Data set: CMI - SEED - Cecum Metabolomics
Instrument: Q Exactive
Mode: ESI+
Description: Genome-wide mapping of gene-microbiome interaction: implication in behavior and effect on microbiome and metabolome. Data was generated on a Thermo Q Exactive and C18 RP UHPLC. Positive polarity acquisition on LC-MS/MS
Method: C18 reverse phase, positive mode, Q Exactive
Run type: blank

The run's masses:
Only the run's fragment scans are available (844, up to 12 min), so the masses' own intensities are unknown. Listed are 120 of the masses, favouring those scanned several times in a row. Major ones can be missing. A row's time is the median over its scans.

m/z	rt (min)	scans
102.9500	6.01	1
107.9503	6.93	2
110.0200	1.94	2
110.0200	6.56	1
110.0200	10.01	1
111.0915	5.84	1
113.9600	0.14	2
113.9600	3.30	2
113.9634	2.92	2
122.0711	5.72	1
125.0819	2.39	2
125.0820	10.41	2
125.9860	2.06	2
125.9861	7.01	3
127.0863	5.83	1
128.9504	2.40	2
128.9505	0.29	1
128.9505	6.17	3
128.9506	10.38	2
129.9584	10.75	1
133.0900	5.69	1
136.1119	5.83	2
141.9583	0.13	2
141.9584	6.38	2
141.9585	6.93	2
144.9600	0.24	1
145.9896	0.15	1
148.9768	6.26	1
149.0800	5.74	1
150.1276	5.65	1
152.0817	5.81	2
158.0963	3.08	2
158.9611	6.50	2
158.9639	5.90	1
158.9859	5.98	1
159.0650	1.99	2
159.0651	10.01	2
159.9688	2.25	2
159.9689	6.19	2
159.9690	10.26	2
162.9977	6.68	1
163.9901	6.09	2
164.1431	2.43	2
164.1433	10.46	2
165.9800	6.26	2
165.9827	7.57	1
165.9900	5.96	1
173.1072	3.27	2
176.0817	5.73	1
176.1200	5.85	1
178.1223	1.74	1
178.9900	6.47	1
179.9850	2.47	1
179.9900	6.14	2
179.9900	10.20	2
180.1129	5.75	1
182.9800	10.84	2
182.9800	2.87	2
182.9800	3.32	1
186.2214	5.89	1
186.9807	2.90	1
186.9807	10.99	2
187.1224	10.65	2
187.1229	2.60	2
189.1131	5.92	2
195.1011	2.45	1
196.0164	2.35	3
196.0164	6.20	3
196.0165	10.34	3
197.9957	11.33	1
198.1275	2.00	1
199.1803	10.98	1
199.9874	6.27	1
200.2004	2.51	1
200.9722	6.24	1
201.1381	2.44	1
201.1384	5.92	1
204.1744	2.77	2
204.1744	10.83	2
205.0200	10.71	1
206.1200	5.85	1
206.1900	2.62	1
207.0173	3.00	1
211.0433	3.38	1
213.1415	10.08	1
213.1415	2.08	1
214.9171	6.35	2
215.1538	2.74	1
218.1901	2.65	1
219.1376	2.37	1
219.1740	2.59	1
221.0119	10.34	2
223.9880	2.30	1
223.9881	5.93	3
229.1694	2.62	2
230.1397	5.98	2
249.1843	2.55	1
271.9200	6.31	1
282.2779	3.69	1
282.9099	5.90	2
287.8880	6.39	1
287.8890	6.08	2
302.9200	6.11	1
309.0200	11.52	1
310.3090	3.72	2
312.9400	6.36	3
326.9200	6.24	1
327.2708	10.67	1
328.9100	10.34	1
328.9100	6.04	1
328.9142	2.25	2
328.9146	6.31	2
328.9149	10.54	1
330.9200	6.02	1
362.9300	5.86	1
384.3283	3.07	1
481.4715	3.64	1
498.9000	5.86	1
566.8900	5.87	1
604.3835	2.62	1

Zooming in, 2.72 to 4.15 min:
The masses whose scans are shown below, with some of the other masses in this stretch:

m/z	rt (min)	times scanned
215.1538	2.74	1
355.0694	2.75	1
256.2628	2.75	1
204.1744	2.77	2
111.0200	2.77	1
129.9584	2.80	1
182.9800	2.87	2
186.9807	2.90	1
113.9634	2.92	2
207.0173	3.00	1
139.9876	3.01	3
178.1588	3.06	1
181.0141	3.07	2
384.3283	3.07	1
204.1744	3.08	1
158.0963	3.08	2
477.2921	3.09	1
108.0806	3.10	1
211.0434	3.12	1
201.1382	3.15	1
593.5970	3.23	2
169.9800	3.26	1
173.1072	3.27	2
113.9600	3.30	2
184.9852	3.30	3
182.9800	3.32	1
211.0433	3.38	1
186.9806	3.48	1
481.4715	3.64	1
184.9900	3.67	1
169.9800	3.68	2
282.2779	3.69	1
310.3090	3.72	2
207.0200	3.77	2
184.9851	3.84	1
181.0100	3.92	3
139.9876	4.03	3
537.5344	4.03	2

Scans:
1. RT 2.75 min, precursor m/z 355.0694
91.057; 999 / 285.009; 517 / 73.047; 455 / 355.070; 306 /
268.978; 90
Reads as siloxane background ion.

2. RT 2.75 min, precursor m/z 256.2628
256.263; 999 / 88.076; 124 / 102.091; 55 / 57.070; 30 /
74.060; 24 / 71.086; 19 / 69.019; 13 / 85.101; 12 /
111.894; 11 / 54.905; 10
[M+H]+ of C16H33NO; a weak lead is Palmitamide, CCCCCCCCCCCCCCCC(N)=O or something close to it.
Assigned peaks:
- 57.070: C4H9+
- 71.086: C5H11+
- 74.060: C3H8NO+
- 85.101: C6H13+
- 88.076: C4H10NO+
- 102.091: C5H12NO+
- 256.263: C16H34NO+ precursor

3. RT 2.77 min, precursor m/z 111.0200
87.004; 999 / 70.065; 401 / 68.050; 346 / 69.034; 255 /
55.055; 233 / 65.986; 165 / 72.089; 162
No annotation.

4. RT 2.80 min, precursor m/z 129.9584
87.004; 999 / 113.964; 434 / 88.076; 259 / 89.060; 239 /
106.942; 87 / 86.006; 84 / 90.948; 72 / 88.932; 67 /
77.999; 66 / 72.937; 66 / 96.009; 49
Unassigned.

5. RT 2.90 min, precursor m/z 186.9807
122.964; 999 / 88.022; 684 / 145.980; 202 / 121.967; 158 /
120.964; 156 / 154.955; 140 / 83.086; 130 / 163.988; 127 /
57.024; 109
Reads as inorganic or metal-containing ion. This scan alone may not settle the call.

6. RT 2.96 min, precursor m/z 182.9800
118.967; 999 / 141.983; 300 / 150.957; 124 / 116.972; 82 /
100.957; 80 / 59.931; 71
Reads as inorganic or metal-containing ion.

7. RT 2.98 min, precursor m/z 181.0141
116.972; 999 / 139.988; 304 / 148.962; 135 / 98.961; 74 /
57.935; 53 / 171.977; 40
Reads as inorganic or metal-containing ion.

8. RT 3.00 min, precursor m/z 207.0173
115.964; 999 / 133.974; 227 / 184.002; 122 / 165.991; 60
Reads as inorganic or metal-containing ion.

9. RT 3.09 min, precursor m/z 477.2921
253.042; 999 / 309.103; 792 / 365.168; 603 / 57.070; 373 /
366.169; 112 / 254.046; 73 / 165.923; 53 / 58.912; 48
Tentative composition C28H43FO3P+.
Chance of each structure for C28H42FO3P [M+H]+:
- CC(C)(C)c1ccc(OP(=O)(F)Oc2ccc(C(C)(C)C)cc2C(C)(C)C)c(C(C)(C)C)c1, p=35%
- not listed, p=65%
Assigned peaks:
- 57.070: C4H9+
- 365.168: C20H27FO3P+

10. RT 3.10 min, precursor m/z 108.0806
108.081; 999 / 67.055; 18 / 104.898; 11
Ion formula C7H10N+; adduct and structure open. This scan alone may not settle the call.
Assigned peaks:
- 67.055: C5H7+ (loss of C2H3N)
- 108.081: C7H10N+ precursor

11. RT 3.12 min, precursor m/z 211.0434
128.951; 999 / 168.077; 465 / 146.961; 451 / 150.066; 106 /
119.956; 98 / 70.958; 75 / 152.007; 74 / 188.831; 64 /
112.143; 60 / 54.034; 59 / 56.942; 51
Reads as inorganic or metal-containing ion.

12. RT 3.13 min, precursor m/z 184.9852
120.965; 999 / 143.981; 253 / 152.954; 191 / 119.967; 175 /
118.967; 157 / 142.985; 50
Reads as inorganic or metal-containing ion.

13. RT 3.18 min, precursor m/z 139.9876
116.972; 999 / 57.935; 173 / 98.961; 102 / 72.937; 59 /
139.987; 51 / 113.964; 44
Reads as inorganic or metal-containing ion.

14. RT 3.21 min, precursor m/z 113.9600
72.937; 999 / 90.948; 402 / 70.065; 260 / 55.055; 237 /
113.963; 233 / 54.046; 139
Reads as inorganic or metal-containing ion.

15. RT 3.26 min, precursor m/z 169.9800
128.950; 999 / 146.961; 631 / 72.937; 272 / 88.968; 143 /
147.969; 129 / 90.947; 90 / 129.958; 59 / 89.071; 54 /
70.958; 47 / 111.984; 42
Reads as inorganic or metal-containing ion.

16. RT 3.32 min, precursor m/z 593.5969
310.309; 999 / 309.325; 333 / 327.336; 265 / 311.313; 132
[M+H]+ of C38H76N2O2; a weak lead is CCCCCCCCCCCCCCCCCC(=O)NCCNC(=O)CCCCCCCCCCCCCCCCC or something close to it.
Chance of each structure for C38H76N2O2 [M+H]+:
- CCCCCCCCCCCCCCCCCC(=O)NCCNC(=O)CCCCCCCCCCCCCCCCC, p=44%
- not listed, p=56%
Assigned peaks:
- 309.325: C20H41N2+
- 310.309: C20H40NO+
- 327.336: C20H43N2O+

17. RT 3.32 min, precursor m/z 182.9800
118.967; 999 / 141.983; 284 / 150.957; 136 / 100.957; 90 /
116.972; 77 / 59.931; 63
Reads as inorganic or metal-containing ion.

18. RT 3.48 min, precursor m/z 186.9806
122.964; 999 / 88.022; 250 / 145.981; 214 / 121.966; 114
Reads as inorganic or metal-containing ion.

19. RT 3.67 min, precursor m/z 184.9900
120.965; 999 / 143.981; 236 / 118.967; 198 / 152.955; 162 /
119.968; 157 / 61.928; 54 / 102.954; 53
Reads as inorganic or metal-containing ion.

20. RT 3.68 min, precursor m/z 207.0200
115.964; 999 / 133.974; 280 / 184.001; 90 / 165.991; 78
Reads as inorganic or metal-containing ion. This scan alone may not settle the call.

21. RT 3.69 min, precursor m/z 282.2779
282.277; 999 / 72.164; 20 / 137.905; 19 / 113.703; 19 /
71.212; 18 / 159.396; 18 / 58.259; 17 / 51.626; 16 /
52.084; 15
Tentative composition C18H36NO+. This scan alone may not settle the call.

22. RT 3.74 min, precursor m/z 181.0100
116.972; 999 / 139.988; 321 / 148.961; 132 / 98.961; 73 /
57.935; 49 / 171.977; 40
Reads as inorganic or metal-containing ion.

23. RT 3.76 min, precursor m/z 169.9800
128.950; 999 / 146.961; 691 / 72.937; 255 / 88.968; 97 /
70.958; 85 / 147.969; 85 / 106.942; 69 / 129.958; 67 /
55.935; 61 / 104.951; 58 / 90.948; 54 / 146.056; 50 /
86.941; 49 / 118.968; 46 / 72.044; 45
Reads as inorganic or metal-containing ion.

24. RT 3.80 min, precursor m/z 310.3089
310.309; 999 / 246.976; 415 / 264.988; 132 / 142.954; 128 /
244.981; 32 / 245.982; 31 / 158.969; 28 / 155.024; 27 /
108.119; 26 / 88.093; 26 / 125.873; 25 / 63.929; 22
Tentative composition C20H40NO+. May be an in-source fragment.

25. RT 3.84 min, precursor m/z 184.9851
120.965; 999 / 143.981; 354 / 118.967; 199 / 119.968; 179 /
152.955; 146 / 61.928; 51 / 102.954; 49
Reads as inorganic or metal-containing ion.

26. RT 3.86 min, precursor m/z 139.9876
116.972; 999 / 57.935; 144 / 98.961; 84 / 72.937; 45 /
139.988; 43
Reads as inorganic or metal-containing ion.

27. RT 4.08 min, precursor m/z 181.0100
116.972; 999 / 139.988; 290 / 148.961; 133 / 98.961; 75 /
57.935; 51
Reads as inorganic or metal-containing ion.

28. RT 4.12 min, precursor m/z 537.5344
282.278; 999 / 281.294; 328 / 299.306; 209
[M+H]+ of C34H68N2O2; a weak lead is N-[2-(hexadecanoylamino)ethyl]hexadecanamide, CCCCCCCCCCCCCCCC(=O)NCCNC(=O)CCCCCCCCCCCCCCC or something close to it. Likely class: Fatty Acyls.
Chance of each structure for C34H68N2O2 [M+H]+:
- N-[2-(hexadecanoylamino)ethyl]hexadecanamide, CCCCCCCCCCCCCCCC(=O)NCCNC(=O)CCCCCCCCCCCCCCC, p=42%
- 2-hexyl-N-[2-(2-hexyldecanoylamino)ethyl]decanamide, CCCCCCCCC(CCCCCC)C(=O)NCCNC(=O)C(CCCCCC)CCCCCCCC, p=4%
- not listed, p=54%
Assigned peaks:
- 281.294: C18H37N2+
- 282.278: C18H36NO+
- 299.306: C18H39N2O+

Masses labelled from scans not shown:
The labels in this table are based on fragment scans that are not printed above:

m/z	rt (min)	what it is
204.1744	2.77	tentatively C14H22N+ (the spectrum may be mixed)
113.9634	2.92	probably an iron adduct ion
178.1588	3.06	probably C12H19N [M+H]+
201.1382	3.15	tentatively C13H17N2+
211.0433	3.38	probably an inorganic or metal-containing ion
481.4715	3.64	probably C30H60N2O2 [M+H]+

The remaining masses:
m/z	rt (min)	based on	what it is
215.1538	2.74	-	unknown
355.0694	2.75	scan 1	probably a siloxane background ion
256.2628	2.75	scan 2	tentatively Palmitamide or an isomer, C16H33NO [M+H]+, usually a lab contaminant
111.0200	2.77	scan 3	unknown
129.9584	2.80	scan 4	unknown
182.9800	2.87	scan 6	probably an inorganic or metal-containing ion
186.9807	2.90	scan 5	probably an inorganic or metal-containing ion
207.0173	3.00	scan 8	probably an inorganic or metal-containing ion
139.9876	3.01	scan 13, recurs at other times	probably an inorganic or metal-containing ion (perhaps background, or a peak's tail)
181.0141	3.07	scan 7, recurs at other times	probably an inorganic or metal-containing ion (perhaps background, or a peak's tail)
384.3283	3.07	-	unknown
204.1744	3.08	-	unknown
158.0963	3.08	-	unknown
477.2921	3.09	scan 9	tentatively C28H43FO3P+
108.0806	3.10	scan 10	probably C7H10N+
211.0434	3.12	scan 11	probably an inorganic or metal-containing ion
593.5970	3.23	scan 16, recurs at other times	tentatively CCCCCCCCCCCCCCCCCC(=O)NCCNC(=O)CCCCCCCCCCCCCCCCC or an isomer, C38H76N2O2 [M+H]+, usually a lab contaminant (perhaps background, or a peak's tail)
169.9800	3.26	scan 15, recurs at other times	probably an inorganic or metal-containing ion (perhaps background, or a peak's tail)
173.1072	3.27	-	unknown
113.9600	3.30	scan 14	probably an inorganic or metal-containing ion
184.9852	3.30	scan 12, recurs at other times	probably an inorganic or metal-containing ion (perhaps background, or a peak's tail)
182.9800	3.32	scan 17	probably an inorganic or metal-containing ion
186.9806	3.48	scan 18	probably an inorganic or metal-containing ion
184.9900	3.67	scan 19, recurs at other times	probably an inorganic or metal-containing ion (perhaps background, or a peak's tail)
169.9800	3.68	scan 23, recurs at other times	probably an inorganic or metal-containing ion (perhaps background, or a peak's tail)
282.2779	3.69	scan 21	tentatively C18H36NO+
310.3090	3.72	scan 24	tentatively C20H40NO+
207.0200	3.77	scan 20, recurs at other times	probably an inorganic or metal-containing ion (perhaps background, or a peak's tail)
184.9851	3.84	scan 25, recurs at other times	probably an inorganic or metal-containing ion (perhaps background, or a peak's tail)
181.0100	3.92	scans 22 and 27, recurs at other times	probably an inorganic or metal-containing ion (perhaps background, or a peak's tail)
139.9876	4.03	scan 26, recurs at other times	probably an inorganic or metal-containing ion (perhaps background, or a peak's tail)
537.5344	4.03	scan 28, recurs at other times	tentatively N-[2-(hexadecanoylamino)ethyl]hexadecanamide or an isomer, C34H68N2O2 [M+H]+, usually a lab contaminant (perhaps background, or a peak's tail)